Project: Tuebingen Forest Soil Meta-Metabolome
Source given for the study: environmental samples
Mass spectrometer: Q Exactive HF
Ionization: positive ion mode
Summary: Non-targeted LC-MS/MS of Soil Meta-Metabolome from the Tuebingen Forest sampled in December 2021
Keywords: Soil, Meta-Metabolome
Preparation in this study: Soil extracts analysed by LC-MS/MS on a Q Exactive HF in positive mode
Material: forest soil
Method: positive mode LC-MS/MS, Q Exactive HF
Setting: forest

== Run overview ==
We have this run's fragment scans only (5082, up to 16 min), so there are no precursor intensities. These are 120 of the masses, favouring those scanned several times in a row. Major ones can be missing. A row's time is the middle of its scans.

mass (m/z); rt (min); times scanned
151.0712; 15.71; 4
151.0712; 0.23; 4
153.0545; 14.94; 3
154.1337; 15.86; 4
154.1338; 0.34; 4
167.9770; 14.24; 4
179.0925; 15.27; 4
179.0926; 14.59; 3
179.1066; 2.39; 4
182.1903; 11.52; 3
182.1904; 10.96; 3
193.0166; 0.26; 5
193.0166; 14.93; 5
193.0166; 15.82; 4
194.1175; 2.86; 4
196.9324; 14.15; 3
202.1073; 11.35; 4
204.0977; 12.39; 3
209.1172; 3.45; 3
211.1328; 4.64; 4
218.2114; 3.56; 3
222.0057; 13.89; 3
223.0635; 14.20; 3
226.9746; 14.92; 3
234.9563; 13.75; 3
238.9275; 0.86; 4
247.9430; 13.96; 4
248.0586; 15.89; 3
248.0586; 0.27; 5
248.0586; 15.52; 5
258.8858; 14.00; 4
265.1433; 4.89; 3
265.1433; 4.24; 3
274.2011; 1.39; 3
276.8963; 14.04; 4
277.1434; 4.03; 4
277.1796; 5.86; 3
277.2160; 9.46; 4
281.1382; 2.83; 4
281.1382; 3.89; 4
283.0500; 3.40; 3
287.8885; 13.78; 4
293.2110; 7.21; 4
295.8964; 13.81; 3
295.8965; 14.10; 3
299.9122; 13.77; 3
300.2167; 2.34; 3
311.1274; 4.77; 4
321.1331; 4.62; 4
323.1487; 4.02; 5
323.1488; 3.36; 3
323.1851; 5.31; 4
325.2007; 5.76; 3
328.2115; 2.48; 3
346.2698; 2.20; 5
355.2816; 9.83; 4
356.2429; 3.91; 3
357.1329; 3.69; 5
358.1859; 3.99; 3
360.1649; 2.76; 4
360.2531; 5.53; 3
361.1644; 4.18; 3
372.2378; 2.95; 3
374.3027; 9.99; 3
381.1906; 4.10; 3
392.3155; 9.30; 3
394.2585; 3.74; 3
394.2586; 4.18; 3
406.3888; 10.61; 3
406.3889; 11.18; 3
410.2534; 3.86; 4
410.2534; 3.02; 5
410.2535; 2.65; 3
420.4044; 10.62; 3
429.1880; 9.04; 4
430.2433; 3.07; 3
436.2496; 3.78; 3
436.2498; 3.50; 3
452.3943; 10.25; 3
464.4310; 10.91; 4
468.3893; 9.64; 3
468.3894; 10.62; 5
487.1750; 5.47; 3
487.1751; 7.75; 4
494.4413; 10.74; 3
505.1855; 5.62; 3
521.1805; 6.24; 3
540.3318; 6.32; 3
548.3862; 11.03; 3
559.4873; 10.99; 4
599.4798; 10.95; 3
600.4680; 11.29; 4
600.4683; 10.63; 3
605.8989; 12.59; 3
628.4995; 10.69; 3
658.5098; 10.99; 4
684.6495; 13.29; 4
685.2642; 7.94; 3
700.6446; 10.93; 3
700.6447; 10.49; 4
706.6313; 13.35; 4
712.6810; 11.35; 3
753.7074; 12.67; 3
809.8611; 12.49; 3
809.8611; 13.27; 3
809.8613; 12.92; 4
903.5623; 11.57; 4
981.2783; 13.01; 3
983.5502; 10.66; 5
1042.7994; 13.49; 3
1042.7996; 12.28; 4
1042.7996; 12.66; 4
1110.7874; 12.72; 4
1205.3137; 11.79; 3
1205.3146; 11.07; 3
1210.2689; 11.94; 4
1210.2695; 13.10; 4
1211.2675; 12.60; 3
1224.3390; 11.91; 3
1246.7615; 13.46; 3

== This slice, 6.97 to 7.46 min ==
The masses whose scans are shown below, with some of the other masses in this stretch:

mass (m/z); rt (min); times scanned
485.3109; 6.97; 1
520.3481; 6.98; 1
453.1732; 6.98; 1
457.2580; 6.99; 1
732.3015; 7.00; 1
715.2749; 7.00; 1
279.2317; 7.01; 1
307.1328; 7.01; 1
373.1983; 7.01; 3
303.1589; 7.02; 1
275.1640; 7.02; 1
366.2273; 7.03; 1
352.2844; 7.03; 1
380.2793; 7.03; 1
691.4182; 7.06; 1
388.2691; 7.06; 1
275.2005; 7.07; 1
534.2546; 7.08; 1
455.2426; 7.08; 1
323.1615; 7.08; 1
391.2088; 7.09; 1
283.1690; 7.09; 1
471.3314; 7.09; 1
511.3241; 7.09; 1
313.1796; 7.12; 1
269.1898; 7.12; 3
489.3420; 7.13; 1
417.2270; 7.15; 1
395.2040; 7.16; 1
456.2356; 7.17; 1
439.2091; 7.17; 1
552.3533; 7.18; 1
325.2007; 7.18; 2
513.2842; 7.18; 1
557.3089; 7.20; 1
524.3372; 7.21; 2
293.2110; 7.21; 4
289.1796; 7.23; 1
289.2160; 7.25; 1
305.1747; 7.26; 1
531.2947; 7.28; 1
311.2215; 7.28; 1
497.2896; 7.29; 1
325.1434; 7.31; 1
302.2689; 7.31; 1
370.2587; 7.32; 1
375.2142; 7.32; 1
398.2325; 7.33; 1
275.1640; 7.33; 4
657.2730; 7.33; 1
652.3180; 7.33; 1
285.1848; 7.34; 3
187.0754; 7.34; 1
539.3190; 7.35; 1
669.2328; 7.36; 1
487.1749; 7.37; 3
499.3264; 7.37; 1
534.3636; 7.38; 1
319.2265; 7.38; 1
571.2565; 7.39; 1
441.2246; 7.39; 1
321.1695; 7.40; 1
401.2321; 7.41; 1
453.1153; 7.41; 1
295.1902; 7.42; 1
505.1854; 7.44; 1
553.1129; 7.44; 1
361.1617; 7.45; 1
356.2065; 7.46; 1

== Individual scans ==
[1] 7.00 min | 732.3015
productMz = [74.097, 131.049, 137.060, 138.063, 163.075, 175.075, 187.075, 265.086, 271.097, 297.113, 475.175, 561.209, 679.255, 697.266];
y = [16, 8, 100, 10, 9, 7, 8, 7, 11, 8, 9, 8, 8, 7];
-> C40H46NO12+; most likely C40H42O12 as [M+NH4]+. No structure assigned. Confidence 0.97. Likely class: Furanoid lignans.
Peak formulas, by exact mass: 697.266: C40H41O11+ loss of H2O + NH3; 679.255: C40H39O10+ loss of 2 H2O + NH3; 475.175: C28H27O7+; 297.113: C18H17O4+; 271.097: C16H15O4+; 265.086: C17H13O3+; 187.075: C12H11O2+; 175.075: C11H11O2+; 163.075: C10H11O2+; 137.060: C8H9O2+; 131.049: C9H7O+

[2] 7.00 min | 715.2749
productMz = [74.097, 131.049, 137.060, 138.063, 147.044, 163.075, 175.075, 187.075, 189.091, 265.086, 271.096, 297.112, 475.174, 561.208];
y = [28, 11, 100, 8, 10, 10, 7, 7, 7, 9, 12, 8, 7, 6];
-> Appears at about the same time as scan 1, and together they fit one molecule, C40H42O12, as [M+NH4]+ there and [M+H]+ here. The ion is then C40H43O12+.
Peak formulas, by exact mass: 297.112: C18H17O4+; 271.096: C16H15O4+; 265.086: C17H13O3+; 189.091: C12H13O2+; 175.075: C11H11O2+; 163.075: C10H11O2+; 147.044: C9H7O2+; 137.060: C8H9O2+; 131.049: C9H7O+
Possible structures for C40H42O12 [M+H]+ (probability): COc1cc(C2OCC3C(c4cc(OC)c(O)c(-c5cc(C6OCC7C(c8ccc(O)c(OC)c8)OCC67)cc(OC)c5O)c4)OCC23)ccc1O 10%; COc1cc(CC2COC(=O)C2Cc2cc(OC)c(O)c(-c3cc(CC4COC(=O)C4Cc4ccc(O)c(OC)c4)cc(OC)c3O)c2)ccc1O (in silico) 3%; none of these 87%

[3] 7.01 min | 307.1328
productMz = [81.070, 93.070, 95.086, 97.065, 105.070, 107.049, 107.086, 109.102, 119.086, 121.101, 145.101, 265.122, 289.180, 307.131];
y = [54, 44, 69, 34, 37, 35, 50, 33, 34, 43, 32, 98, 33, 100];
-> Neutral losses: C2H2O to 265.122. Fragments with one fitting formula: 119.086 C9H11+, 109.102 C8H13+, 107.086 C8H11+, 107.049 C7H7O+, 105.070 C8H9+, 97.065 C6H9O+, 95.086 C7H11+, 93.070 C7H9+. No formula scored well. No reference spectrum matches.

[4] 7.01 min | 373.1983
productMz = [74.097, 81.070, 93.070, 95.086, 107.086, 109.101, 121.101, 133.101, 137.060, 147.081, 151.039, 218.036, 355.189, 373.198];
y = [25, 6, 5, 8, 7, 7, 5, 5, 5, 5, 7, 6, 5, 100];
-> C20H30NaO5+; most likely C20H30O5 as [M+Na]+. No structure assigned. Confidence 0.94.
Peak formulas, by exact mass: 373.198: precursor; 355.189: C20H28NaO4+ loss of H2O; 151.039: C8H7O3+; 137.060: C8H9O2+; 109.101: C8H13+; 107.086: C8H11+; 95.086: C7H11+; 93.070: C7H9+; 81.070: C6H9+

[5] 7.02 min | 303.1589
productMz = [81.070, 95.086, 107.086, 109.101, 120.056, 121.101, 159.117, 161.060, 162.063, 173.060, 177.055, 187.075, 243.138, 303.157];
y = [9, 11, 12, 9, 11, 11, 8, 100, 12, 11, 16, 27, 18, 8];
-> C18H23O4+; most likely C18H22O4 as [M+H]+. No structure assigned. Confidence 0.73.
Peak formulas, by exact mass: 303.157: precursor; 243.138: C16H19O2+ loss of C2H4O2; 187.075: C12H11O2+; 177.055: C10H9O3+; 173.060: C11H9O2+; 161.060: C10H9O2+; 109.101: C8H13+; 107.086: C8H11+; 95.086: C7H11+; 81.070: C6H9+
Possible structures for C18H22O4 [M+H]+ (probability): COC(=O)C1(C)CCCC2(C)c3ccc(O)cc3C(=O)CC12 10%; COC(=O)C1(C)CCCC2(C)c3cc(O)c(O)cc3C=CC12 8%; COC(=O)C1(C)CCCC2(C)c3cc(O)ccc3C(=O)CC12 (in silico) 3%; none of these 79%

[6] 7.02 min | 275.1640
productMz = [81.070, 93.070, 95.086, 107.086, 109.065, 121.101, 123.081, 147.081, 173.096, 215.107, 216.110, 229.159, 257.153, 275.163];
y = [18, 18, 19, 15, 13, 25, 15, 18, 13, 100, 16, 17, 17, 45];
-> Tentatively Podocarpic acid, CC1(C(=O)O)CCCC2(C)c3cc(O)ccc3CCC12 (C17H22O3, [M+H]+). Confidence 0.65.
Peak formulas, by exact mass: 275.163: precursor; 229.159: C16H21O+ loss of CH2O2; 215.107: C14H15O2+ loss of C3H8O; 173.096: C12H13O+; 123.081: C8H11O+; 109.065: C7H9O+; 107.086: C8H11+; 95.086: C7H11+; 93.070: C7H9+; 81.070: C6H9+
Possible structures for C17H22O3 [M+H]+ (probability): Podocarpic acid, CC1(C(=O)O)CCCC2(C)c3cc(O)ccc3CCC12 65%; 13-Hydroxy-8,11,13-podocarpatrien-18-oic acid, CC1(C(=O)O)CCCC2(C)c3ccc(O)cc3CCC12 5%; none of these 30%

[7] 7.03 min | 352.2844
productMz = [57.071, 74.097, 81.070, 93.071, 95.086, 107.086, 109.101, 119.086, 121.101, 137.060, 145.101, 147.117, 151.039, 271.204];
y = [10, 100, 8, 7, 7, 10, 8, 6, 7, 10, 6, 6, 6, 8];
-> Composition C21H38NO3+; not identified further. Confidence 1.00.
Peak formulas, by exact mass: 151.039: C8H7O3+; 137.060: C8H9O2+; 119.086: C9H11+; 109.101: C8H13+; 107.086: C8H11+; 95.086: C7H11+; 93.071: C7H9+; 81.070: C6H9+; 57.071: C4H9+

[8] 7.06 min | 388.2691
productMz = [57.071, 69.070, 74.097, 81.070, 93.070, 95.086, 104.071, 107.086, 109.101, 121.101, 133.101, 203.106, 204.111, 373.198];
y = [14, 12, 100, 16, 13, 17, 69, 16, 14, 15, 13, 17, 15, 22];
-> Tentative composition C20H38NO6+. Confidence 0.87.
Peak formulas, by exact mass: 203.106: C13H15O2+; 109.101: C8H13+; 107.086: C8H11+; 104.071: C4H10NO2+; 95.086: C7H11+; 93.070: C7H9+; 81.070: C6H9+; 74.097: C4H12N+; 69.070: C5H9+; 57.071: C4H9+
Possible structures for C20H34O6 [M+NH4]+ (probability): TXB2, CCCCCC(O)C=CC1OC(O)CC(O)C1CC=CCCCC(=O)O 21%; none of these 79%

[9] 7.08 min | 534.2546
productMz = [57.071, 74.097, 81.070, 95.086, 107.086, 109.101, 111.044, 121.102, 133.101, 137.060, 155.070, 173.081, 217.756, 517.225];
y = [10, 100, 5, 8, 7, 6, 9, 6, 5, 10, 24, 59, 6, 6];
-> Precursor ion composition C24H40NO12+; no structure assigned.
Peak formulas, by exact mass: 173.081: C8H13O4+; 155.070: C8H11O3+; 137.060: C8H9O2+; 111.044: C6H7O2+; 109.101: C8H13+; 107.086: C8H11+; 95.086: C7H11+; 81.070: C6H9+; 57.071: C4H9+

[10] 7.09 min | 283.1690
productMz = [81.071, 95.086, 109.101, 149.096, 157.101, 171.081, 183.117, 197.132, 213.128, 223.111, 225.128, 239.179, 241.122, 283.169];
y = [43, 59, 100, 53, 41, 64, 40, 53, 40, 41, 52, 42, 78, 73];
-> Tentative composition C19H23O2+. Confidence 0.87.
Peak formulas, by exact mass: 283.169: precursor; 241.122: C16H17O2+ loss of C3H6; 239.179: C18H23+ loss of CO2; 225.128: C16H17O+ loss of C3H6O; 223.111: C16H15O+ loss of C3H8O; 213.128: C15H17O+ loss of C4H6O; 197.132: C15H17+ loss of C4H6O2; 183.117: C14H15+; 171.081: C12H11O+; 157.101: C12H13+; 109.101: C8H13+; 95.086: C7H11+; 81.071: C6H9+

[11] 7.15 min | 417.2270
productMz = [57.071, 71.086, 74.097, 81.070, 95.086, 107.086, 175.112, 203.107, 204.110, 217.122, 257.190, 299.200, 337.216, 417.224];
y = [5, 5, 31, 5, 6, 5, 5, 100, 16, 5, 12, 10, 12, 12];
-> C24H33O6+; most likely C24H32O6 as [M+H]+. No structure assigned. Confidence 0.97.
Peak formulas, by exact mass: 417.224: precursor; 337.216: C23H29O2+ loss of CH4O4; 257.190: C18H25O+; 217.122: C14H17O2+; 203.107: C13H15O2+; 175.112: C12H15O+; 107.086: C8H11+; 95.086: C7H11+; 81.070: C6H9+; 71.086: C5H11+; 57.071: C4H9+

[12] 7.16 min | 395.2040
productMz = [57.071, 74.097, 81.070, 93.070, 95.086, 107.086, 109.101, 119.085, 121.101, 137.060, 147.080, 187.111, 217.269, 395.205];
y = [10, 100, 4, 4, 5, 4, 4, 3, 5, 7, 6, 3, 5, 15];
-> Fragments with one fitting formula: 95.086 C7H11+, 74.097 C4H12N+. No formula scored well. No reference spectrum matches.

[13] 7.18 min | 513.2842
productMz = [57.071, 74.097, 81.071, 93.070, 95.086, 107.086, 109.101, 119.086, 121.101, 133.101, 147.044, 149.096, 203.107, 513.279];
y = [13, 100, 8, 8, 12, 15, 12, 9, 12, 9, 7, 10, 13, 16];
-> Tentative composition C30H41O7+.

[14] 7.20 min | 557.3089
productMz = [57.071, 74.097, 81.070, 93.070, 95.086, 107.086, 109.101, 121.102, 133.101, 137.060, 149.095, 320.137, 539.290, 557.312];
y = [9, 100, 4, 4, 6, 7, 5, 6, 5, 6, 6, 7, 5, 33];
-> Tentative composition C30H46NaO8+. Another ion of the same compound would help confirm this. Much of the strong signal is not assigned to this ion.

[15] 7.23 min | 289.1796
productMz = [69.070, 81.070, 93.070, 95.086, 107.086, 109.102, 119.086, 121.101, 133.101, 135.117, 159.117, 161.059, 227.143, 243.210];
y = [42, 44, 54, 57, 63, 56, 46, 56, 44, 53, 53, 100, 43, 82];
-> Tentatively Estriol, CC12CCC3c4ccc(O)cc4CCC3C1CC(O)C2O (C18H24O3, [M+H]+). Confidence 0.61.
Peak formulas, by exact mass: 227.143: C16H19O+ loss of C2H6O2; 161.059: C10H9O2+; 135.117: C10H15+; 119.086: C9H11+; 109.102: C8H13+; 107.086: C8H11+; 95.086: C7H11+; 93.070: C7H9+; 81.070: C6H9+; 69.070: C5H9+
Possible structures for C18H24O3 [M+H]+ (probability): Estriol, CC12CCC3c4ccc(O)cc4CCC3C1CC(O)C2O 61%; none of these 39%

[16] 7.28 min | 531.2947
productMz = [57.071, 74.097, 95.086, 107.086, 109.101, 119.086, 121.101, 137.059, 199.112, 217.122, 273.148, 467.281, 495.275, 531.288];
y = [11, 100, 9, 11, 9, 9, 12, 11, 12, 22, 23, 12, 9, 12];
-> Neutral losses: CH2O2 + H2O to 467.281. Fragments with one fitting formula: 119.086 C9H11+, 109.101 C8H13+, 107.086 C8H11+, 95.086 C7H11+, 74.097 C4H12N+. No formula scored well. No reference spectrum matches.

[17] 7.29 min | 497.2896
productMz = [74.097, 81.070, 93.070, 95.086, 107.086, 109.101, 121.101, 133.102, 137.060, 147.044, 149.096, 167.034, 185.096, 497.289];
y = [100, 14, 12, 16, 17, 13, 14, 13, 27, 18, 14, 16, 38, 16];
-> Tentative composition C30H41O6+. Another ion of the same compound would help confirm this. Confidence 0.65.
Peak formulas, by exact mass: 497.289: precursor; 185.096: C13H13O+; 167.034: C8H7O4+; 147.044: C9H7O2+; 137.060: C8H9O2+; 109.101: C8H13+; 107.086: C8H11+; 95.086: C7H11+; 93.070: C7H9+; 81.070: C6H9+

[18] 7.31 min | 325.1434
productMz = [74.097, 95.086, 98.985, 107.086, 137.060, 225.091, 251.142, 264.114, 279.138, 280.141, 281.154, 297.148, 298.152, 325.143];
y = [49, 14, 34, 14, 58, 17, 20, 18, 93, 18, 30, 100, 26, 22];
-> Composition C20H21O4+; not identified further. Confidence 0.99.
Peak formulas, by exact mass: 325.143: precursor; 297.148: C19H21O3+ loss of CO; 281.154: C19H21O2+ loss of CO2; 279.138: C19H19O2+ loss of CH2O2; 225.091: C15H13O2+; 137.060: C8H9O2+; 107.086: C8H11+; 95.086: C7H11+

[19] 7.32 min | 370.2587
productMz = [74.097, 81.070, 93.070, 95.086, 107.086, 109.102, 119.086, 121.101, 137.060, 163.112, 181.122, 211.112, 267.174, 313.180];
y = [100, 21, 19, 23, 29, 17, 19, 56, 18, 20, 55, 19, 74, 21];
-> Tentative composition C20H36NO5+. Confidence 0.88.
Peak formulas, by exact mass: 267.174: C19H23O+; 181.122: C11H17O2+; 163.112: C11H15O+; 137.060: C8H9O2+; 119.086: C9H11+; 109.102: C8H13+; 107.086: C8H11+; 95.086: C7H11+; 93.070: C7H9+; 81.070: C6H9+; 74.097: C4H12N+

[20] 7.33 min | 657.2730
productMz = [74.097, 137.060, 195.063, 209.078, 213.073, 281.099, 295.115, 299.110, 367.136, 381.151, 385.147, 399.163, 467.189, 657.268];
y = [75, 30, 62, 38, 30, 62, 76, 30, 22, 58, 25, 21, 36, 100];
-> Fragments with one fitting formula: 74.097 C4H12N+. No formula scored well. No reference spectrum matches.

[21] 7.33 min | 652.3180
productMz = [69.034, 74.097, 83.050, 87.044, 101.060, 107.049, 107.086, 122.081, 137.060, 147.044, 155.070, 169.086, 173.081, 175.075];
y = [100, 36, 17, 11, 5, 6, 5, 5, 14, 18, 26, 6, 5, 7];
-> Composition C29H50NO15+; not identified further. Confidence 0.96. Likely class: Carboxylic acids and derivatives. Another ion of the same compound would help confirm this.
Peak formulas, by exact mass: 175.075: C11H11O2+; 173.081: C8H13O4+; 169.086: C9H13O3+; 155.070: C8H11O3+; 147.044: C9H7O2+; 137.060: C8H9O2+; 107.086: C8H11+; 107.049: C7H7O+; 101.060: C5H9O2+; 87.044: C4H7O2+; 83.050: C5H7O+; 69.034: C4H5O+

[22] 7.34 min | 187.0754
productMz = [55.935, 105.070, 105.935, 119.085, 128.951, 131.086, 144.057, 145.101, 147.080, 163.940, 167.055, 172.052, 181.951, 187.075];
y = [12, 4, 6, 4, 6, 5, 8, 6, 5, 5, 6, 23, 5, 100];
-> Composition C12H11O2+; not identified further.

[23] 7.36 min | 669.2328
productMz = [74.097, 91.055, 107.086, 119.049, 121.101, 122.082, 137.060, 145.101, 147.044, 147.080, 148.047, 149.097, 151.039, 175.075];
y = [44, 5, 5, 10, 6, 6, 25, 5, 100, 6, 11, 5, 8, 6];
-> Fragments with one fitting formula: 122.082 C4H12NO3+, 107.086 C8H11+, 74.097 C4H12N+. No formula scored well. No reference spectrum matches.

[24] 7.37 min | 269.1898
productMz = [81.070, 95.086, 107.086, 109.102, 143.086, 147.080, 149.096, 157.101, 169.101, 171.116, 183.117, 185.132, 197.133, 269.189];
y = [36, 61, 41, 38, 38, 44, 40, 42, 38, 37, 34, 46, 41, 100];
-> Composition C19H25O+; not identified further. May be an in-source fragment. Confidence 0.99.
Peak formulas, by exact mass: 269.189: precursor; 197.133: C15H17+ loss of C4H8O; 185.132: C14H17+ loss of C5H8O; 183.117: C14H15+ loss of C5H10O; 171.116: C13H15+ loss of C6H10O; 169.101: C13H13+; 157.101: C12H13+; 143.086: C11H11+; 109.102: C8H13+; 107.086: C8H11+; 95.086: C7H11+; 81.070: C6H9+

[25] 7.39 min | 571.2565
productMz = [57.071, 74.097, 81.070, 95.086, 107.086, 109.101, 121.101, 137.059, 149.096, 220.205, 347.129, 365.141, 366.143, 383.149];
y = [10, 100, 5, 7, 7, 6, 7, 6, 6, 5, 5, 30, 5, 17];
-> Fragments with one fitting formula: 109.101 C8H13+, 107.086 C8H11+, 95.086 C7H11+, 81.070 C6H9+, 74.097 C4H12N+. No formula scored well. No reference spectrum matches.

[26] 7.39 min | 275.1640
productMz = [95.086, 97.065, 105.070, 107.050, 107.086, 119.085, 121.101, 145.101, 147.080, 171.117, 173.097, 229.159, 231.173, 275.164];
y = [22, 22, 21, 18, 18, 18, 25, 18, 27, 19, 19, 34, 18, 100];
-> C17H23O3+; most likely C17H22O3 as [M+H]+. No structure assigned. Confidence 0.79.
Peak formulas, by exact mass: 275.164: precursor; 229.159: C16H21O+ loss of CH2O2; 173.097: C12H13O+; 171.117: C13H15+; 119.085: C9H11+; 107.086: C8H11+; 107.050: C7H7O+; 105.070: C8H9+; 97.065: C6H9O+; 95.086: C7H11+
Possible structures for C17H22O3 [M+H]+ (probability): Podocarpic acid, CC1(C(=O)O)CCCC2(C)c3cc(O)ccc3CCC12 23%; CC12CCCC3(OC1=O)C2CC=C1CC(=O)CCC13C 7%; CC12CCC(=O)C=C1CCC1C2=CCCC1(C)C(=O)O 5%; 13-Hydroxy-8,11,13-podocarpatrien-18-oic acid, CC1(C(=O)O)CCCC2(C)c3ccc(O)cc3CCC12 3%; none of these 62%

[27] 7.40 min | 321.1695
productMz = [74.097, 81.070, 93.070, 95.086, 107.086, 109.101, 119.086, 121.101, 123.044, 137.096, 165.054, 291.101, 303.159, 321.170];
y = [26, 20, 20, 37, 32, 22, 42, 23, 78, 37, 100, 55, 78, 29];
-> C18H25O5+; most likely C18H24O5 as [M+H]+. No structure assigned. Confidence 0.84.
Peak formulas, by exact mass: 321.170: precursor; 303.159: C18H23O4+ loss of H2O; 165.054: C9H9O3+; 137.096: C9H13O+; 123.044: C7H7O2+; 119.086: C9H11+; 109.101: C8H13+; 107.086: C8H11+; 95.086: C7H11+; 93.070: C7H9+; 81.070: C6H9+

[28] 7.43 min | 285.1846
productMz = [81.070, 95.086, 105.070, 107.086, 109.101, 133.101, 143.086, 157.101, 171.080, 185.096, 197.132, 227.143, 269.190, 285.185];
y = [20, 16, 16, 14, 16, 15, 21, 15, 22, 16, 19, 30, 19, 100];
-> Composition C19H25O2+; not identified further. Confidence 1.00.
Peak formulas, by exact mass: 285.185: precursor; 227.143: C16H19O+ loss of C3H6O; 197.132: C15H17+ loss of C4H8O2; 185.096: C13H13O+; 171.080: C12H11O+; 157.101: C12H13+; 143.086: C11H11+; 109.101: C8H13+; 107.086: C8H11+; 105.070: C8H9+; 95.086: C7H11+; 81.070: C6H9+

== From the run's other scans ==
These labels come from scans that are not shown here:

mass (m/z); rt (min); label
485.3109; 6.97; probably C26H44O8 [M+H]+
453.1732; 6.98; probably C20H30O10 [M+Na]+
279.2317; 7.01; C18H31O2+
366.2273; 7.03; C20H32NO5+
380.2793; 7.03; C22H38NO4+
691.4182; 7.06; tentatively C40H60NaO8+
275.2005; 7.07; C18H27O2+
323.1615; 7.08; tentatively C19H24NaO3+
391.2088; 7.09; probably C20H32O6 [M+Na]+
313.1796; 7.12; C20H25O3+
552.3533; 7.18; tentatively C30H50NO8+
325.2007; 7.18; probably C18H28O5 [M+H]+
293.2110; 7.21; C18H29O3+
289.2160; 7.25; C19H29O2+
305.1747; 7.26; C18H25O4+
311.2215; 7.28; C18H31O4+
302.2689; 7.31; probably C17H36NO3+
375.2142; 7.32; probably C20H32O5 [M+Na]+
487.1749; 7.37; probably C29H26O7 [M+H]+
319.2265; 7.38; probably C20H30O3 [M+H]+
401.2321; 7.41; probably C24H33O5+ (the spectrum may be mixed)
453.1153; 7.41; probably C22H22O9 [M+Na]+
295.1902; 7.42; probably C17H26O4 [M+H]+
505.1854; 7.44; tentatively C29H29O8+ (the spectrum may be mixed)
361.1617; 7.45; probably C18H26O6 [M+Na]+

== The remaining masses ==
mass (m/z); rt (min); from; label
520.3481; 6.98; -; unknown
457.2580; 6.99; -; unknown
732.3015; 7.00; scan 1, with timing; probably [M+NH4]+ of the molecule that gives 715.2749 (C40H42O12)
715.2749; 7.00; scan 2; probably C40H42O12 [M+H]+
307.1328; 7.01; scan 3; unknown
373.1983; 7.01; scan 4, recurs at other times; probably C20H30O5 [M+Na]+ (perhaps background, or a peak's tail)
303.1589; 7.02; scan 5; probably C18H22O4 [M+H]+
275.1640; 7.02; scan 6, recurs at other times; tentatively Podocarpic acid, C17H22O3 [M+H]+ (perhaps background, or a peak's tail)
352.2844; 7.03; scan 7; C21H38NO3+
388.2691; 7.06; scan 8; tentatively C20H38NO6+
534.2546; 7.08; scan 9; C24H40NO12+
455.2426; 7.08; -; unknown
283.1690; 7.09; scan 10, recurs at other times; tentatively C19H23O2+ (perhaps background, or a peak's tail)
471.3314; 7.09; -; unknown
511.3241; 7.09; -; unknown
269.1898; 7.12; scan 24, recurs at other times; C19H25O+ (perhaps background, or a peak's tail)
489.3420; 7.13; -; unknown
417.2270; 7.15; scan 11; probably C24H32O6 [M+H]+
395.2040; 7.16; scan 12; unknown
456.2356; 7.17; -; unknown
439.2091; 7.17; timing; probably [M+Na]+ of the molecule that gives 417.2270 (C24H32O6)
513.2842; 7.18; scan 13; tentatively C30H41O7+
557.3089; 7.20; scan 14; tentatively C30H46NaO8+ (the spectrum may be mixed)
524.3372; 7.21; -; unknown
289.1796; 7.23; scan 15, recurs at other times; tentatively Estriol, C18H24O3 [M+H]+ (perhaps background, or a peak's tail)
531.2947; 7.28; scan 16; unknown
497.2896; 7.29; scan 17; tentatively C30H41O6+
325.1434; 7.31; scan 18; C20H21O4+
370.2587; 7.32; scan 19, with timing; probably [M+NH4]+ of the molecule that gives 375.2142 (C20H32O5)
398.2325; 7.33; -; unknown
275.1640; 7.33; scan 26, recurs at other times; probably C17H22O3 [M+H]+ (perhaps background, or a peak's tail)
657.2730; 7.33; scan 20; unknown
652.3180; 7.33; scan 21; probably C29H50NO15+
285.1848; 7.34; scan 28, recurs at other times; C19H25O2+ (perhaps background, or a peak's tail)
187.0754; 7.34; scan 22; probably C12H11O2+
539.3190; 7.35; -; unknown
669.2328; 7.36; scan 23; unknown
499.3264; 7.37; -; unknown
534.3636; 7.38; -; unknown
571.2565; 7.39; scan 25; unknown
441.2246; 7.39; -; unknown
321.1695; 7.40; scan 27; probably C18H24O5 [M+H]+
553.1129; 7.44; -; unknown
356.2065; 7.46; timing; probably [M+NH4]+ of the molecule that gives 361.1617 (C18H26O6)

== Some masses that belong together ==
- At 7.00 min, 2 masses probably come from one molecule, C40H42O12: 715.2749 [M+H]+ and 732.3015 [M+NH4]+.
- At 7.15 min, 2 masses probably come from one molecule, C24H32O6: 417.2270 [M+H]+ and 439.2091 [M+Na]+.
- At 7.32 min, 2 masses probably come from one molecule, C20H32O5: 375.2142 [M+Na]+ and 370.2587 [M+NH4]+.
- At 7.45 min, 2 masses probably come from one molecule, C18H26O6: 361.1617 [M+Na]+ and 356.2065 [M+NH4]+.